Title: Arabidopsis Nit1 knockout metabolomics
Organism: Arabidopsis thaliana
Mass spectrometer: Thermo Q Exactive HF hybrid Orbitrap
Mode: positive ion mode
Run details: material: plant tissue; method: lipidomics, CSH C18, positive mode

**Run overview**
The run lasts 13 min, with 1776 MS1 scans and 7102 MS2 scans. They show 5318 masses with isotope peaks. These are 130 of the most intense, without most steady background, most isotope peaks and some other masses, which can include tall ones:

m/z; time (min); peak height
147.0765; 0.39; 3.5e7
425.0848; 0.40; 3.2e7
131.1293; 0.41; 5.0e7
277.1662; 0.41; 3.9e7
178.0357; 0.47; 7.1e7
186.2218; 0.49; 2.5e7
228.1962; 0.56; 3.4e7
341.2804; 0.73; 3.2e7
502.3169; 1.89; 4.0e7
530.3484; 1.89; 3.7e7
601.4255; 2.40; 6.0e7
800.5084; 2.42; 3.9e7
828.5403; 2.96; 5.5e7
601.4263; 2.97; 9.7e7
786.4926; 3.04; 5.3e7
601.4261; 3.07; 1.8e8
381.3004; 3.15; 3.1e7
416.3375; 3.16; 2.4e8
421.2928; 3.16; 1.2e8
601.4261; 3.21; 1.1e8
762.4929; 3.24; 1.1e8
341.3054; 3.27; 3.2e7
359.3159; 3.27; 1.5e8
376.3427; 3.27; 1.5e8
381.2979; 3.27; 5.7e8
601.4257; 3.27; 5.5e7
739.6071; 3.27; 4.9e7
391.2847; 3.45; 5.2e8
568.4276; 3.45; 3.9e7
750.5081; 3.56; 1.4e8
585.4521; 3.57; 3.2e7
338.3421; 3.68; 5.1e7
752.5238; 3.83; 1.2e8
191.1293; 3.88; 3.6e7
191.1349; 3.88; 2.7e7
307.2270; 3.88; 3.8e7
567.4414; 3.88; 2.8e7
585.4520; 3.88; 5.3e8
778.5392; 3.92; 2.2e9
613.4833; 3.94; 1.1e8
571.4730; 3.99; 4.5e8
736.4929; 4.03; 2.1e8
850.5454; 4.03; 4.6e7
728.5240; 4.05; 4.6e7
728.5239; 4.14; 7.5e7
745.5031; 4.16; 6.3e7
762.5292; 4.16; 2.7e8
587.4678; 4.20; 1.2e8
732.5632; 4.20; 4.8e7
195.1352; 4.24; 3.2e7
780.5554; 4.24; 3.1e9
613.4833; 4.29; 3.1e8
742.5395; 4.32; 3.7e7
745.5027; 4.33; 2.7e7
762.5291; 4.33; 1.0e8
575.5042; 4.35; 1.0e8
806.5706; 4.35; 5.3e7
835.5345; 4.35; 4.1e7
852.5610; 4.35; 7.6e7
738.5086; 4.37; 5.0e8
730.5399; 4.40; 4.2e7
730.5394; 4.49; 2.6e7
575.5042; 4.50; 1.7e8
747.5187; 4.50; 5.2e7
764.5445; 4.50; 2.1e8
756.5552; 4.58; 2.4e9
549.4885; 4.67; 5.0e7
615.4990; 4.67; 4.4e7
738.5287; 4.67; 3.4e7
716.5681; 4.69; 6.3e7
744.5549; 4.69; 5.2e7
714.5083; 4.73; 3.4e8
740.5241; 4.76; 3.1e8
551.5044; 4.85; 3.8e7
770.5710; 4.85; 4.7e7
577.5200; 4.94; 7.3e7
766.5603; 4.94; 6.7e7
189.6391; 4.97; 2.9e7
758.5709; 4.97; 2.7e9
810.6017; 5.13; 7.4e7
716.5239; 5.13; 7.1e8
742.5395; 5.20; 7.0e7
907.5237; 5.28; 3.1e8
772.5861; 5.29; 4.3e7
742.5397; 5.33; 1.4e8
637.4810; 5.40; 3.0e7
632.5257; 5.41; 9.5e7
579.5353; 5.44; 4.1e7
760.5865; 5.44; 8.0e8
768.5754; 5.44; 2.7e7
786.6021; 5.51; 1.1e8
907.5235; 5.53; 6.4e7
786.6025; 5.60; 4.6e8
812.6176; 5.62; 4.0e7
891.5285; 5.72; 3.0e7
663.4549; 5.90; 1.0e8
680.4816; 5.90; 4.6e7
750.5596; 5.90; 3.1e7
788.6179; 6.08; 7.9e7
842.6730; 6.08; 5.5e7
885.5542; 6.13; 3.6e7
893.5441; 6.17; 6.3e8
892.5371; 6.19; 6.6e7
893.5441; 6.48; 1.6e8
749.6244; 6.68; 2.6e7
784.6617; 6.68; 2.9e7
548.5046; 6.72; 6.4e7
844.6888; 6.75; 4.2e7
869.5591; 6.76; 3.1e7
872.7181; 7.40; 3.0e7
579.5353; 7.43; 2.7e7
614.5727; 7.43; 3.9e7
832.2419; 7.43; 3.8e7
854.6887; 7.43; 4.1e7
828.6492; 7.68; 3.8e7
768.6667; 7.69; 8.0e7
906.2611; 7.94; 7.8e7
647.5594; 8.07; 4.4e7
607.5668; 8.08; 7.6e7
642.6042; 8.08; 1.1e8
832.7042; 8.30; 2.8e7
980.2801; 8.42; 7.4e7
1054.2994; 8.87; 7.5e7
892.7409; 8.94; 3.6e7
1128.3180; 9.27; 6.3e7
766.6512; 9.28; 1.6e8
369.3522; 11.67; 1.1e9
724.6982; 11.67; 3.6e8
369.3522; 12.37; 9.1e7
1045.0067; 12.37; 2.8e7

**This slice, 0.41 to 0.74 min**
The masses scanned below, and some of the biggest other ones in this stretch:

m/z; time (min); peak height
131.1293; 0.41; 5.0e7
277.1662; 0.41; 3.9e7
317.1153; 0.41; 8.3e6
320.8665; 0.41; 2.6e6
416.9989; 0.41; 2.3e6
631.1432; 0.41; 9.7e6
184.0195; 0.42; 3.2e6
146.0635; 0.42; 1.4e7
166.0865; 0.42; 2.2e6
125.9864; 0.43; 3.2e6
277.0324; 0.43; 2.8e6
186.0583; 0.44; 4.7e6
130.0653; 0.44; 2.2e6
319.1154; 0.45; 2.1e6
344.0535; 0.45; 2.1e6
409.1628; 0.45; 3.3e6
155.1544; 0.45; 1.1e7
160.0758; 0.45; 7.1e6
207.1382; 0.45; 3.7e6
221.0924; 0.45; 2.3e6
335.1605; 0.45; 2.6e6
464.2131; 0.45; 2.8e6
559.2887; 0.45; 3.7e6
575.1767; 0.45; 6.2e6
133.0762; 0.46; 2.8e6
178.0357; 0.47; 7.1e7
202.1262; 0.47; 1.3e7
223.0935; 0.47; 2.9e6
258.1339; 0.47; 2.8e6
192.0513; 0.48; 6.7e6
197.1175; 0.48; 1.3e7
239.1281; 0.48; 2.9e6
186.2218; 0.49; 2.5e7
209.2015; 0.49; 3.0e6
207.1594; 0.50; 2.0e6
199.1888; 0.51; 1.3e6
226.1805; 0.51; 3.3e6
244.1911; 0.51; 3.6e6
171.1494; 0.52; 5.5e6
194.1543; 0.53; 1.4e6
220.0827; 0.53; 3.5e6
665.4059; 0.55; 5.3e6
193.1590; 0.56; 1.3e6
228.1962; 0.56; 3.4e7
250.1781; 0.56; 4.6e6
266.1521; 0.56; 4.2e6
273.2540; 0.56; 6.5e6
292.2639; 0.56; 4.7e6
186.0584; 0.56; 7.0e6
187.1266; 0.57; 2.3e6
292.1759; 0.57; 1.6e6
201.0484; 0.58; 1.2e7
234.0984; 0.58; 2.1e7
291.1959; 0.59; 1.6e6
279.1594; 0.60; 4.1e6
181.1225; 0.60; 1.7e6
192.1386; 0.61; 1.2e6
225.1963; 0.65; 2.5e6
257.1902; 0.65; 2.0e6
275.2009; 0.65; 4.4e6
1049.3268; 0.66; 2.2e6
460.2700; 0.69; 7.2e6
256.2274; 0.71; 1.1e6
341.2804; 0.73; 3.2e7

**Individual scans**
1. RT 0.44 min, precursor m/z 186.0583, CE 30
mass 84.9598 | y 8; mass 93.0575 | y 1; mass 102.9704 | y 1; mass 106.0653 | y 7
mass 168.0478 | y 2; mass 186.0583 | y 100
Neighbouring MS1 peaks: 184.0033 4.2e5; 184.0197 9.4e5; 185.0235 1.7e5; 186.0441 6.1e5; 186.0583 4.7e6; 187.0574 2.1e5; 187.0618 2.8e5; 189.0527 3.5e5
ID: Ion formula probably C8H12NO2S+. (p = 0.62).
Peak assignments: 186.0583: precursor | 168.0478: C8H10NOS+ (H2O lost) | 106.0653: C7H8N+ (CH4O2S lost) | 93.0575: C6H7N+•

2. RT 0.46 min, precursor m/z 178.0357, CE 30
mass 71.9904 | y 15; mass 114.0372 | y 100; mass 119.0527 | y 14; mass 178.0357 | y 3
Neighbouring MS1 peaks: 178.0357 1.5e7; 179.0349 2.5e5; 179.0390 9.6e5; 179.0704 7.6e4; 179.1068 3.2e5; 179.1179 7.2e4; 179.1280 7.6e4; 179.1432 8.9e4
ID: The ion is C6H12NOS2+. (p = 1.00). Likely class: Sulfoxides.
Peak assignments: 178.0357: precursor | 119.0527: C5H11OS+ (CHNS lost) | 114.0372: C5H8NS+ (CH4OS lost) | 71.9904: C2H2NS+

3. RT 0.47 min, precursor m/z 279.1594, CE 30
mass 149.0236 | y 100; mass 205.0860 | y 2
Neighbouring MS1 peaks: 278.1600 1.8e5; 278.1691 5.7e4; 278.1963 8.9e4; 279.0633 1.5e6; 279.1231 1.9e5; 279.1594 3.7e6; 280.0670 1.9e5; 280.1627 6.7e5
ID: Tentatively Dibutyl phthalate, CCCCOC(=O)c1ccccc1C(=O)OCCCC or a related isomer (C16H22O4, [M+H]+). (p = 0.52). Likely class: Benzene and substituted derivatives.
Peak assignments: 149.0236: C8H5O3+
Ranked candidates for C16H22O4 [M+H]+: Dibutyl phthalate, CCCCOC(=O)c1ccccc1C(=O)OCCCC: 0.48 | Diisobutyl phthalate, CC(C)COC(=O)c1ccccc1C(=O)OCC(C)C: 0.07 | Octyl hydrogen phthalate, CCCCCCCCOC(=O)c1ccccc1C(=O)O: 0.05 | none of these: 0.40

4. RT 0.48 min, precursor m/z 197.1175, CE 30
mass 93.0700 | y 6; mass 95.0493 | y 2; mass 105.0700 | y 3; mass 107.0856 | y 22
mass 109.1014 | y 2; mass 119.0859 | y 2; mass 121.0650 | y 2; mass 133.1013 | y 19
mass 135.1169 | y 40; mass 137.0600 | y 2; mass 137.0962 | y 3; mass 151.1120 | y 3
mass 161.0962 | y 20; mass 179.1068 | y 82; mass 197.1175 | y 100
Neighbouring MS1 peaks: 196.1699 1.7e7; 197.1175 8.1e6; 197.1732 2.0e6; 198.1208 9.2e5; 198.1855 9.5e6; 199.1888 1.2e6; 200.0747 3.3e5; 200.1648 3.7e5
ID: Putatively Loliolide (C11H16O3, [M+H]+): O=C1C=C2C(C)(C)CC(O)CC2(C)O1. Compound class: Organoheterocyclic compounds > Benzofurans.
Peak assignments: 197.1175: precursor | 179.1068: C11H15O2+ (H2O lost) | 161.0962: C11H13O+ (2 H2O lost) | 151.1120: C10H15O+ (CH2O2 lost) | 137.0962: C9H13O+ (C2H4O2 lost) | 137.0600: C8H9O2+ (C3H8O lost) | 135.1169: C10H15+ (CH2O3 lost) | 133.1013: C10H13+ (CH2O2 + H2O lost) | 121.0650: C8H9O+ (C3H8O2 lost) | 119.0859: C9H11+ (C2H6O3 lost) | 109.1014: C8H13+ (C3H4O3 lost) | 107.0856: C8H11+ (C3H6O3 lost) | 105.0700: C8H9+ (C3H8O3 lost) | 95.0493: C6H7O+ | 93.0700: C7H9+

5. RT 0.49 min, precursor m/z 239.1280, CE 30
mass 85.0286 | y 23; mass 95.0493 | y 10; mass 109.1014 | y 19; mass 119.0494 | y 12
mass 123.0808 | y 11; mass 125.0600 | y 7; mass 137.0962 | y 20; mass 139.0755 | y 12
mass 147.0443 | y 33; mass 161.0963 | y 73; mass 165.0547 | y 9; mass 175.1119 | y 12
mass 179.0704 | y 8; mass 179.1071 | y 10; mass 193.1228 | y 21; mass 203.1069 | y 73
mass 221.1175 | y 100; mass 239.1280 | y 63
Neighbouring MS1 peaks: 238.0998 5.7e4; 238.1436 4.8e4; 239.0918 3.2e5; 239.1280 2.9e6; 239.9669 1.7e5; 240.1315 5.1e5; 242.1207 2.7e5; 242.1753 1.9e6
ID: Ion C13H19O4+, likely [M+H]+ of C13H18O4; structure open. (p = 0.92).
Peak assignments: 239.1280: precursor | 221.1175: C13H17O3+ (H2O lost) | 203.1069: C13H15O2+ (2 H2O lost) | 193.1228: C12H17O2+ (CH2O2 lost) | 179.1071: C11H15O2+ (C2H4O2 lost) | 179.0704: C10H11O3+ (C3H8O lost) | 175.1119: C12H15O+ (CH2O2 + H2O lost) | 165.0547: C9H9O3+ (C4H10O lost) | 161.0963: C11H13O+ (C2H6O3 lost) | 139.0755: C8H11O2+ | 137.0962: C9H13O+ | 125.0600: C7H9O2+ | 123.0808: C8H11O+ | 119.0494: C8H7O+ | 109.1014: C8H13+ | 95.0493: C6H7O+ | 85.0286: C4H5O2+

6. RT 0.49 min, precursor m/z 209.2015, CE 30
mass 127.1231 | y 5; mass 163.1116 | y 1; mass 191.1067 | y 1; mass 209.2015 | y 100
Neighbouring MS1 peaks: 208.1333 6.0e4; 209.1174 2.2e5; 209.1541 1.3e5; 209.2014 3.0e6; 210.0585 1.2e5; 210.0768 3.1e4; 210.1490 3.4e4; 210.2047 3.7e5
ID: The ion is C13H25N2+. (p = 0.99).
Peak assignments: 209.2015: precursor | 127.1231: C7H15N2+ (C6H10 lost)

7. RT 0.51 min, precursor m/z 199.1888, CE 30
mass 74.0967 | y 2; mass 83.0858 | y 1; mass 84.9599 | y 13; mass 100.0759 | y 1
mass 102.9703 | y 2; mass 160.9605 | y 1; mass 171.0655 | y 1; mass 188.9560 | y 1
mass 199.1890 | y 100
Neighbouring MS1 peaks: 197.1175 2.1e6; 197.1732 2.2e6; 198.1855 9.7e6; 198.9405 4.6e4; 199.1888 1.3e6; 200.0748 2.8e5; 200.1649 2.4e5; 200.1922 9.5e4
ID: The ion is C12H24NO+. The selected precursor is its M+1 isotope peak.

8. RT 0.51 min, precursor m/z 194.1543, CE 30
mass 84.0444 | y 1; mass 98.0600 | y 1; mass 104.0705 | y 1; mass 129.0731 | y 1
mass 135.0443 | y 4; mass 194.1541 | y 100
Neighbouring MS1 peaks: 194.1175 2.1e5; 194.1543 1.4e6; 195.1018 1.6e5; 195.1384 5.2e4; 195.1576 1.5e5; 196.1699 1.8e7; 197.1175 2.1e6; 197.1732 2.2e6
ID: The ion is C12H20NO+. Another ion of the same compound would help confirm this.

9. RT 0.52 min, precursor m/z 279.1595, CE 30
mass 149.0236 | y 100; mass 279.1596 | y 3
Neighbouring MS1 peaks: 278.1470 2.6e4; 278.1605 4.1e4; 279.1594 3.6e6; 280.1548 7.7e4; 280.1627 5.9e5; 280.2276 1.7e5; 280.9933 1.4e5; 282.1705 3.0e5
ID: Likely Dibutyl phthalate, CCCCOC(=O)c1ccccc1C(=O)OCCCC or a close isomer (C16H22O4, [M+H]+). (p = 0.81). Likely class: Benzene and substituted derivatives.
Peak assignments: 279.1596: precursor | 149.0236: C8H5O3+
Ranked candidates for C16H22O4 [M+H]+: Dibutyl phthalate, CCCCOC(=O)c1ccccc1C(=O)OCCCC: 0.41 | Diisobutyl phthalate, CC(C)COC(=O)c1ccccc1C(=O)OCC(C)C: 0.04 | Octyl hydrogen phthalate, CCCCCCCCOC(=O)c1ccccc1C(=O)O: 0.03 | none of these: 0.52

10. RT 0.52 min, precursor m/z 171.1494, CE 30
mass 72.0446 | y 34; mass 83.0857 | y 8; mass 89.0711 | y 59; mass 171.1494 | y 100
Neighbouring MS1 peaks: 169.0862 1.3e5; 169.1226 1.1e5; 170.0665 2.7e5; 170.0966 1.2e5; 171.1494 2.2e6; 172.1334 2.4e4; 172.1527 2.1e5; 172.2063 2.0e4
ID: Ion C9H19N2O+, likely [M+H]+ of C9H18N2O; structure open. (p = 0.90).
Peak assignments: 171.1494: precursor | 89.0711: C3H9N2O+ (C6H10 lost) | 83.0857: C6H11+ (C3H8N2O lost) | 72.0446: C3H6NO+ (C6H13N lost)
Ranked candidates for C9H18N2O [M+H]+: 3-Cyclohexyl-1,1-dimethylurea, CN(C)C(=O)NC1CCCCC1: 0.28 | none of these: 0.72

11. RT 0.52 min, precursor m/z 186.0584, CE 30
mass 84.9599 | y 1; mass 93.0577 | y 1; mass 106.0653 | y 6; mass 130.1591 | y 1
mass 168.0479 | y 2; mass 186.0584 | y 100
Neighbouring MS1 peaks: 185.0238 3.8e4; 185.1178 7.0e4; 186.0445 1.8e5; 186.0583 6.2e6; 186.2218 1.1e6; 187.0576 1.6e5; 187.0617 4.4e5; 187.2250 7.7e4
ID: Ion formula probably C8H12NO2S+. (p = 0.62).
Peak assignments: 186.0584: precursor | 168.0479: C8H10NOS+ (H2O lost) | 106.0653: C7H8N+ (CH4O2S lost) | 93.0577: C6H7N+•

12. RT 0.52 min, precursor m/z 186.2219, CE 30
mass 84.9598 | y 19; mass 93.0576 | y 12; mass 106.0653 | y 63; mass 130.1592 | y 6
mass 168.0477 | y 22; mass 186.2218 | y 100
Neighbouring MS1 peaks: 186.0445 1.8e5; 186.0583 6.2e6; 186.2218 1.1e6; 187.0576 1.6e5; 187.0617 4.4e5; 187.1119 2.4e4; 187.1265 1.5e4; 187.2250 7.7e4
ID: The ion is C12H28N+. This scan alone may not settle the call. The spectrum may be mixed.

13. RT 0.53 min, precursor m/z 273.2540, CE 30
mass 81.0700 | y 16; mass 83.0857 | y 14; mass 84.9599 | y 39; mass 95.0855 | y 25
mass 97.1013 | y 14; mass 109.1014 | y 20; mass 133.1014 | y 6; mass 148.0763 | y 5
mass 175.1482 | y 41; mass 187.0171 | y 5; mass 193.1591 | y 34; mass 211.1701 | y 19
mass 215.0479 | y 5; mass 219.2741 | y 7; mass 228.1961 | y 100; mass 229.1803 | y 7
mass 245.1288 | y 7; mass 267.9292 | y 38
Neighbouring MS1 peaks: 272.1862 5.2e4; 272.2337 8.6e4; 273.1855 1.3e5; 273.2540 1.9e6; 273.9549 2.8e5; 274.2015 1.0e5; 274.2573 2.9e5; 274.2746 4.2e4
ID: Ion formula probably C15H33N2O2+. Another ion of the same compound would help confirm this. (p = 0.77).
Peak assignments: 228.1961: C13H26NO2+ (C2H7N lost) | 133.1014: C10H13+ | 109.1014: C8H13+ | 97.1013: C7H13+ | 95.0855: C7H11+ | 83.0857: C6H11+ | 81.0700: C6H9+

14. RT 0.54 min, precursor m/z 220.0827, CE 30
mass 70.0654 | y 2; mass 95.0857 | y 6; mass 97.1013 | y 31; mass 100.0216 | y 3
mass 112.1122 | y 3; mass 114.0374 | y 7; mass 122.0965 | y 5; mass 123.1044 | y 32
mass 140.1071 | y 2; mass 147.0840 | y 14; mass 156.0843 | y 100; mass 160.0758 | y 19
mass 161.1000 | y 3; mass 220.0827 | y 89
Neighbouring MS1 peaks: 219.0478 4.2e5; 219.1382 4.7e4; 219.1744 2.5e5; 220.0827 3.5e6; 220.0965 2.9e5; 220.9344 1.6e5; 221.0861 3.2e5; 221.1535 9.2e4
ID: Likely 7-Methylsulfinylheptyl isothiocyanate, C[S+]([O-])CCCCCCCN=C=S (C9H17NOS2, [M+H]+). (p = 0.89). Likely class: Sulfoxides.
Peak assignments: 220.0827: precursor | 156.0843: C8H14NS+ (CH4OS lost) | 147.0840: C7H15OS+ (C2H3NS lost) | 122.0965: C8H12N+ | 114.0374: C5H8NS+ | 97.1013: C7H13+ | 95.0857: C7H11+
Ranked candidates for C9H17NOS2 [M+H]+: 7-Methylsulfinylheptyl isothiocyanate, C[S+]([O-])CCCCCCCN=C=S: 0.89 | none of these: 0.11

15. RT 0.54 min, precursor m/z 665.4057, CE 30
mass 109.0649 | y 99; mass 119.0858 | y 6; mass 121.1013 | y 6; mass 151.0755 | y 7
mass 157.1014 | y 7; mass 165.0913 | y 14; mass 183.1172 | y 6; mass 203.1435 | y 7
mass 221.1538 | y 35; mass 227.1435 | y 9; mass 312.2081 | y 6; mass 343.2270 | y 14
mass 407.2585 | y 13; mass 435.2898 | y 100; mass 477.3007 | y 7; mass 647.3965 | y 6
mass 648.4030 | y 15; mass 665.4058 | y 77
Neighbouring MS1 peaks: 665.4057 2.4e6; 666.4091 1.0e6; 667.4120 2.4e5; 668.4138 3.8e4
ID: Ion formula probably C40H57O8+. (p = 0.50).
Peak assignments: 665.4058: precursor | 648.4030: C40H56O7+• | 647.3965: C40H55O7+ (H2O lost) | 477.3007: C31H41O4+ | 435.2898: C29H39O3+ | 407.2585: C27H35O3+ | 343.2270: C22H31O3+ | 227.1435: C16H19O+ | 221.1538: C14H21O2+ | 203.1435: C14H19O+ | 183.1172: C14H15+ | 165.0913: C10H13O2+ | 157.1014: C12H13+ | 151.0755: C9H11O2+ | 121.1013: C9H13+ | 119.0858: C9H11+ | 109.0649: C7H9O+

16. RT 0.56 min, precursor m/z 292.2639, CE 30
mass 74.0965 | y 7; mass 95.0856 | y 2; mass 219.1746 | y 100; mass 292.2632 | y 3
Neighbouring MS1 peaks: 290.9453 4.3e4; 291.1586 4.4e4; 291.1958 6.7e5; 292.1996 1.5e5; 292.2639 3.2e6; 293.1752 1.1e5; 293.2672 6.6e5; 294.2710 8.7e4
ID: The ion is C19H34NO+. (p = 1.00). Likely class: Benzene and substituted derivatives.
Peak assignments: 292.2632: precursor | 219.1746: C15H23O+ (C4H11N lost) | 74.0965: C4H12N+

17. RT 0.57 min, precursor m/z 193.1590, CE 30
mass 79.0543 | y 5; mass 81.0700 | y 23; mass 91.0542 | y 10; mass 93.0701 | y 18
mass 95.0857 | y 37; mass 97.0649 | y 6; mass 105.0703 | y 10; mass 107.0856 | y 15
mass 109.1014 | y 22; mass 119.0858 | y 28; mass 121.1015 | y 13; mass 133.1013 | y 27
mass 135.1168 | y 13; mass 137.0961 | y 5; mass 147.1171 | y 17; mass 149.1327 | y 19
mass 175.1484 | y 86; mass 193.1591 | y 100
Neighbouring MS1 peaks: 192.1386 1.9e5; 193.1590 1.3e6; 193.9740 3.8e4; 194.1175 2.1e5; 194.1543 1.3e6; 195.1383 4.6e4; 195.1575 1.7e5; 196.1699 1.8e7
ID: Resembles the [M+H-2H2O]+ spectrum of 12-Hydroxy lauric acid (O=C(O)CCCCCCCCCCCO, m/z 181.1587); the precursor differs by +C. Ion formula C13H21O+. The link is tentative.
Peak assignments: 193.1591: precursor | 175.1484: C13H19+ (H2O lost) | 149.1327: C11H17+ (C2H4O lost) | 147.1171: C11H15+ (C2H6O lost) | 137.0961: C9H13O+ (C4H8 lost) | 135.1168: C10H15+ (C3H6O lost) | 133.1013: C10H13+ (C3H8O lost) | 121.1015: C9H13+ (C4H8O lost) | 119.0858: C9H11+ (C4H10O lost) | 109.1014: C8H13+ (C5H8O lost) | 107.0856: C8H11+ (C5H10O lost) | 105.0703: C8H9+ (C5H12O lost) | 97.0649: C6H9O+ (C7H12 lost) | 95.0857: C7H11+ (C6H10O lost) | 93.0701: C7H9+ | 91.0542: C7H7+ | 81.0700: C6H9+ | 79.0543: C6H7+

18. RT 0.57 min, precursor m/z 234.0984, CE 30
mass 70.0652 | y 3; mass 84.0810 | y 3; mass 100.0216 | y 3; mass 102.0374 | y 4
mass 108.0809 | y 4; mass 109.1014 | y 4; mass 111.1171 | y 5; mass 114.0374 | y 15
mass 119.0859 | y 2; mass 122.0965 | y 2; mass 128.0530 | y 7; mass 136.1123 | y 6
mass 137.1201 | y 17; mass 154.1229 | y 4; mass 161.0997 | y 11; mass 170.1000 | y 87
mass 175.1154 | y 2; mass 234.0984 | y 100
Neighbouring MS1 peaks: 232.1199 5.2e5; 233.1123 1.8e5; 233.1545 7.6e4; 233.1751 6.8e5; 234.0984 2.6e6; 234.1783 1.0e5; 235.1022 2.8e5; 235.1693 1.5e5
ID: Level 3: C10H19NOS2 | [M+H]+ | 1-isothiocyanato-8-methanesulfinyloctane or isomer | CS(=O)CCCCCCCCN=C=S. Compound class: Organosulfur compounds > Sulfoxides.
Peak assignments: 234.0984: precursor | 175.1154: C9H19OS+ (CHNS lost) | 170.1000: C9H16NS+ (CH4OS lost) | 161.0997: C8H17OS+ (C2H3NS lost) | 136.1123: C9H14N+ | 128.0530: C6H10NS+ | 122.0965: C8H12N+ | 119.0859: C9H11+ | 114.0374: C5H8NS+

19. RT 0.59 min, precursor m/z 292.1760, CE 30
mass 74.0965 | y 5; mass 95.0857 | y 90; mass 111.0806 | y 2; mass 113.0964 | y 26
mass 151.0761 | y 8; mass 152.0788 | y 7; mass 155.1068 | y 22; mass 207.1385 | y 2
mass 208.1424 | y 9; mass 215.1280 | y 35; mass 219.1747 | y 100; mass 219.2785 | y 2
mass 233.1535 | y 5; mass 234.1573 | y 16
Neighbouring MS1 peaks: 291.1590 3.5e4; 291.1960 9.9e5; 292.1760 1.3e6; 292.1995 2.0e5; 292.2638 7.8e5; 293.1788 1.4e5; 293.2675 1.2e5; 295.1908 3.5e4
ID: Ion formula probably C13H26NO6+. The call may need more than this one scan. (p = 0.84).
Peak assignments: 215.1280: C11H19O4+ (C2H7NO2 lost) | 155.1068: C9H15O2+ | 151.0761: C9H11O2+ | 113.0964: C7H13O+ | 95.0857: C7H11+
Ranked candidates for C13H22O6 [M+NH4]+: 4,5-diacetyloxyheptan-3-yl acetate, CCC(OC(C)=O)C(OC(C)=O)C(CC)OC(C)=O: 0.06 | CCCCC(OC(C)=O)C(COC(C)=O)OC(C)=O (in silico): 0.05 | CCCC(OC(C)=O)C(OC(C)=O)C(C)OC(C)=O (in silico): 0.03 | none of these: 0.86

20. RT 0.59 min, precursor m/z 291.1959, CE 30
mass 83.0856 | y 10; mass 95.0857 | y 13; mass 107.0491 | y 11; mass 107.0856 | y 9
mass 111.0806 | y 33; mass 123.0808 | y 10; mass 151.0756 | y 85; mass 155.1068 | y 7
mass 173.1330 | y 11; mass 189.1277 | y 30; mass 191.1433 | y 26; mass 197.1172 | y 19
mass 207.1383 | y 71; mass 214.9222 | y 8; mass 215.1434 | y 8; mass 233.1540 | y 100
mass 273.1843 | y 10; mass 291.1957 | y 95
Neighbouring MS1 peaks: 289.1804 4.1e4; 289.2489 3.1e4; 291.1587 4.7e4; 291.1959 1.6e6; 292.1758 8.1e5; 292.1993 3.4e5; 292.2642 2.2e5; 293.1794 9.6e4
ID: The ion is C18H27O3+. (p = 0.99).
Peak assignments: 291.1957: precursor | 233.1540: C15H21O2+ (C3H6O lost) | 215.1434: C15H19O+ (C3H8O2 lost) | 207.1383: C13H19O2+ (C5H8O lost) | 197.1172: C11H17O3+ (C7H10 lost) | 191.1433: C13H19O+ | 189.1277: C13H17O+ | 173.1330: C13H17+ | 155.1068: C9H15O2+ | 151.0756: C9H11O2+ | 123.0808: C8H11O+ | 111.0806: C7H11O+ | 107.0856: C8H11+ | 107.0491: C7H7O+ | 95.0857: C7H11+ | 83.0856: C6H11+

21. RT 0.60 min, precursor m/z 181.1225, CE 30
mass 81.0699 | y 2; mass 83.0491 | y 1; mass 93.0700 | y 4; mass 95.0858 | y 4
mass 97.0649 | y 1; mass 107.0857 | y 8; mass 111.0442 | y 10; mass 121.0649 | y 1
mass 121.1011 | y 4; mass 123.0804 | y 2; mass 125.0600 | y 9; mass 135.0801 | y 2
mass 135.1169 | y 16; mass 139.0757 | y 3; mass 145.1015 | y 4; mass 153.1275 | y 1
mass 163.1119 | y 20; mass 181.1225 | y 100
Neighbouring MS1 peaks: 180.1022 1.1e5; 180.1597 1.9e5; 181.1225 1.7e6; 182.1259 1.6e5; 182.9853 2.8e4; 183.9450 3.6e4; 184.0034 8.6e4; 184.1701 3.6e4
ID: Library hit: Dihydroactinidiolide; C11H16O2; [M+H]+; CC1(C)CCCC2(C)OC(=O)C=C12. Stereochemistry is not determined. (Organoheterocyclic compounds > Benzofurans).
Peak assignments: 181.1225: precursor | 163.1119: C11H15O+ (H2O lost) | 153.1275: C10H17O+ (CO lost) | 145.1015: C11H13+ (2 H2O lost) | 139.0757: C8H11O2+ (C3H6 lost) | 135.1169: C10H15+ (CH2O2 lost) | 125.0600: C7H9O2+ (C4H8 lost) | 123.0804: C8H11O+ (C3H6O lost) | 121.1011: C9H13+ (C2H4O2 lost) | 121.0649: C8H9O+ (C3H8O lost) | 111.0442: C6H7O2+ (C5H10 lost) | 107.0857: C8H11+ (C3H6O2 lost) | 97.0649: C6H9O+ (C5H8O lost) | 95.0858: C7H11+ (C4H6O2 lost) | 93.0700: C7H9+ (C4H8O2 lost) | 81.0699: C6H9+

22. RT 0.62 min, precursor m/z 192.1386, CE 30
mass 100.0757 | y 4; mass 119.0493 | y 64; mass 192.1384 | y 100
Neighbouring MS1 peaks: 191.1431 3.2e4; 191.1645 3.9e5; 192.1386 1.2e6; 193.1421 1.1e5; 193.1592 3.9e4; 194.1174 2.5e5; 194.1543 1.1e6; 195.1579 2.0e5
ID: The ion is C12H18NO+. (p = 1.00). Likely class: Benzene and substituted derivatives.
Peak assignments: 192.1384: precursor | 119.0493: C8H7O+ (C4H11N lost) | 100.0757: C5H10NO+ (C7H8 lost)

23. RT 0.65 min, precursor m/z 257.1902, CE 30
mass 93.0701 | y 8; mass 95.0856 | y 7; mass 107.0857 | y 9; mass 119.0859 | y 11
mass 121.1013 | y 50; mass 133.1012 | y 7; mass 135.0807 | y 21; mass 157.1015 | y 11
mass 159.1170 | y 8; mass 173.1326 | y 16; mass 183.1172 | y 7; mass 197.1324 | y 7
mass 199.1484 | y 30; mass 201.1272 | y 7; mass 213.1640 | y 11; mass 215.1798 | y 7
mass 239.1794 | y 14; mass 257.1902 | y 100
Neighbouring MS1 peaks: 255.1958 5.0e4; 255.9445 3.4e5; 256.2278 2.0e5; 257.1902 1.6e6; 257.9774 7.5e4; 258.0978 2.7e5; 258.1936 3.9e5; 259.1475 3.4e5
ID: The ion is C18H25O+. (p = 1.00). Likely class: Prenol lipids.
Peak assignments: 257.1902: precursor | 239.1794: C18H23+ (H2O lost) | 215.1798: C16H23+ (C2H2O lost) | 213.1640: C16H21+ (C2H4O lost) | 201.1272: C14H17O+ (C4H8 lost) | 199.1484: C15H19+ (C3H6O lost) | 197.1324: C15H17+ (C3H8O lost) | 183.1172: C14H15+ (C4H10O lost) | 173.1326: C13H17+ (C5H8O lost) | 159.1170: C12H15+ (C6H10O lost) | 157.1015: C12H13+ | 135.0807: C9H11O+ | 133.1012: C10H13+ | 121.1013: C9H13+ | 119.0859: C9H11+ | 107.0857: C8H11+ | 95.0856: C7H11+ | 93.0701: C7H9+

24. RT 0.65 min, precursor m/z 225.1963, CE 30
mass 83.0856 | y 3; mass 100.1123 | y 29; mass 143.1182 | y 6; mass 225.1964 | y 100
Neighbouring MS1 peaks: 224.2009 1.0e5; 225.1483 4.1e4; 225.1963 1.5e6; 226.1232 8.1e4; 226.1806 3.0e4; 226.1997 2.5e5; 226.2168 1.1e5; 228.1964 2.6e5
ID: Best structure, with high confidence: Dicyclohexylurea, O=C(NC1CCCCC1)NC1CCCCC1 (C13H24N2O, [M+H]+). (p = 0.98). Likely class: Organic carbonic acids and derivatives.
Peak assignments: 225.1964: precursor | 143.1182: C7H15N2O+ (C6H10 lost) | 100.1123: C6H14N+ | 83.0856: C6H11+
Ranked candidates for C13H24N2O [M+H]+: Dicyclohexylurea, O=C(NC1CCCCC1)NC1CCCCC1: 0.98 | none of these: 0.02

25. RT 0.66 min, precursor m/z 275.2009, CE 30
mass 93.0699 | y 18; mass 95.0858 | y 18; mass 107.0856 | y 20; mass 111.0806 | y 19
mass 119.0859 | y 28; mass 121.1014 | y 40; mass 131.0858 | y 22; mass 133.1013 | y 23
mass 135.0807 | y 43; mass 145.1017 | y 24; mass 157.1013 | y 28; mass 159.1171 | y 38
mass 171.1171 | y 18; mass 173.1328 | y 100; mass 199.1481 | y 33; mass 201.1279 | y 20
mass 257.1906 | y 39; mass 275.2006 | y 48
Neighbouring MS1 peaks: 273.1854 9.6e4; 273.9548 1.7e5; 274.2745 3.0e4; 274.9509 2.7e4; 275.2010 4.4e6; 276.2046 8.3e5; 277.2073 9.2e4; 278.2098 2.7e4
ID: The ion is C18H27O2+. (p = 1.00). Likely class: Prenol lipids.
Peak assignments: 275.2006: precursor | 257.1906: C18H25O+ (H2O lost) | 201.1279: C14H17O+ (C4H10O lost) | 199.1481: C15H19+ (C3H8O2 lost) | 173.1328: C13H17+ | 171.1171: C13H15+ | 159.1171: C12H15+ | 157.1013: C12H13+ | 145.1017: C11H13+ | 135.0807: C9H11O+ | 133.1013: C10H13+ | 131.0858: C10H11+ | 121.1014: C9H13+ | 119.0859: C9H11+ | 111.0806: C7H11O+ | 107.0856: C8H11+ | 95.0858: C7H11+ | 93.0699: C7H9+

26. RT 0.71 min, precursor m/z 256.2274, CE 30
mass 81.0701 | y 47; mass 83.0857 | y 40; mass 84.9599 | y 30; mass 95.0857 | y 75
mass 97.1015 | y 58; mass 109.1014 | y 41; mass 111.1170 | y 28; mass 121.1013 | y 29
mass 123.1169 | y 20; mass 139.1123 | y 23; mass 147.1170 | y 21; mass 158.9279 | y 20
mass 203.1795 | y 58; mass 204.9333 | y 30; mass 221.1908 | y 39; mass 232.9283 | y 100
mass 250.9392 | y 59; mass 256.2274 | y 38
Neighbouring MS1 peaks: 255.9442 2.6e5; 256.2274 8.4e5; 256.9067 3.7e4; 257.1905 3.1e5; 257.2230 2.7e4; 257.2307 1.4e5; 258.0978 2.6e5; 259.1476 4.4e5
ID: Ion C15H30NO2+, likely [M+NH4]+ of C15H26O2; structure open. (p = 0.91).
Peak assignments: 256.2274: precursor | 221.1908: C15H25O+ (H2O + NH3 lost) | 203.1795: C15H23+ (2 H2O + NH3 lost) | 139.1123: C9H15O+ | 123.1169: C9H15+ | 121.1013: C9H13+ | 111.1170: C8H15+ | 109.1014: C8H13+ | 97.1015: C7H13+ | 95.0857: C7H11+ | 83.0857: C6H11+ | 81.0701: C6H9+

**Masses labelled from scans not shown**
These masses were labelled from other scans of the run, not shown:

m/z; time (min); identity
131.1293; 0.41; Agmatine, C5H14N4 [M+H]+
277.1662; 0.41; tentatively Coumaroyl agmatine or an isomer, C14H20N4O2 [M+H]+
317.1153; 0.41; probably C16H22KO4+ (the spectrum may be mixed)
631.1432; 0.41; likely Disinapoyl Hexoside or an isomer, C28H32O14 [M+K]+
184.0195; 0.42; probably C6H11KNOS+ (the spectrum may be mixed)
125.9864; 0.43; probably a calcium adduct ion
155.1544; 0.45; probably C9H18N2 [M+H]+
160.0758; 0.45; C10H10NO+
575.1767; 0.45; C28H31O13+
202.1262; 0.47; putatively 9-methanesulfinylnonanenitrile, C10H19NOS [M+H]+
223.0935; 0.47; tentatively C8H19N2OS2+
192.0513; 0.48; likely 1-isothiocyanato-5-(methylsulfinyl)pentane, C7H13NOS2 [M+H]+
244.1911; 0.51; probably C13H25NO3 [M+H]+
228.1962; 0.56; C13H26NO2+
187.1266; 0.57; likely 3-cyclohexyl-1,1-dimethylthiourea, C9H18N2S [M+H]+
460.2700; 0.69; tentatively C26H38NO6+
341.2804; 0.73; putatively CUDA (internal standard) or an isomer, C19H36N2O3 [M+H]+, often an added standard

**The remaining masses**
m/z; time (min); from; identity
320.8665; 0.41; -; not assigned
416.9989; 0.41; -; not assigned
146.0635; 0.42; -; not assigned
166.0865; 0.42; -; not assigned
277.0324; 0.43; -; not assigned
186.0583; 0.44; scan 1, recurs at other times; tentatively C8H12NO2S+ (perhaps background, or a peak's tail)
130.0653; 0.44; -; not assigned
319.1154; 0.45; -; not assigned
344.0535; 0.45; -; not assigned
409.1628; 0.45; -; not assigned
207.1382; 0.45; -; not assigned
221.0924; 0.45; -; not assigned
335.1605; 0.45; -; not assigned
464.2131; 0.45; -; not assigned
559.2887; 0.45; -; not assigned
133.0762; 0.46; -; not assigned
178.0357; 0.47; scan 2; C6H12NOS2+
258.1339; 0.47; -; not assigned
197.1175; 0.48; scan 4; putatively Loliolide, C11H16O3 [M+H]+
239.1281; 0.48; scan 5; probably C13H18O4 [M+H]+
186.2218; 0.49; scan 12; probably C12H28N+ (the spectrum may be mixed)
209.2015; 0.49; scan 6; C13H25N2+
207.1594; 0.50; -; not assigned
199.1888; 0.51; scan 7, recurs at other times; perhaps an isotope peak of C12H24NO+ (perhaps background, or a peak's tail)
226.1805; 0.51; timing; probably [M+H-H2O]+ of the molecule that gives 244.1911 (C13H25NO3)
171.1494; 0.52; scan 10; probably C9H18N2O [M+H]+
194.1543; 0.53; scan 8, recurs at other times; probably C12H20NO+ (perhaps background, or a peak's tail)
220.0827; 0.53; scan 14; likely 7-Methylsulfinylheptyl isothiocyanate, C9H17NOS2 [M+H]+
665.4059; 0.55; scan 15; tentatively C40H57O8+
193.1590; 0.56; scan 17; C13H21O+
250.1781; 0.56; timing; probably [M+Na]+ of the molecule that gives 228.1962 (C13H25NO2)
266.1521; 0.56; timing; probably [M+K]+ of the molecule that gives 228.1962 (C13H25NO2)
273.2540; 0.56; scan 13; tentatively C15H33N2O2+
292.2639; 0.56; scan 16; C19H34NO+
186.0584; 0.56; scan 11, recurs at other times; tentatively C8H12NO2S+ (perhaps background, or a peak's tail)
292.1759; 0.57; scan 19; tentatively C13H26NO6+
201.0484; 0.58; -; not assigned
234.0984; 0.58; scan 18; tentatively 1-isothiocyanato-8-methanesulfinyloctane or an isomer, C10H19NOS2 [M+H]+
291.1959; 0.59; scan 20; C18H27O3+
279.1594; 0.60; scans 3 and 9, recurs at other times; likely Dibutyl phthalate or an isomer, C16H22O4 [M+H]+, usually a lab contaminant (perhaps background, or a peak's tail)
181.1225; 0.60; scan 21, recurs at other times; putatively Dihydroactinidiolide, C11H16O2 [M+H]+ (perhaps background, or a peak's tail)
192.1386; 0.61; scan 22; C12H18NO+
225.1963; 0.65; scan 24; Dicyclohexylurea, C13H24N2O [M+H]+, usually a lab contaminant
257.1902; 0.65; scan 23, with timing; C18H25O+, probably an in-source fragment of the molecule that gives 275.2009 (C18H27O2+)
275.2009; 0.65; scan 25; C18H27O2+
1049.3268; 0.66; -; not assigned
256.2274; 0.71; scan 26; probably C15H26O2 [M+NH4]+

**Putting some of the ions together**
- At 0.51 min, 2 masses probably come from one molecule, C13H25NO3: 244.1911 [M+H]+ and 226.1805 [M+H-H2O]+.
- At 0.56 min, 3 masses probably come from one molecule, C13H25NO2: 228.1962 [M+H]+, 250.1781 [M+Na]+ and 266.1521 [M+K]+.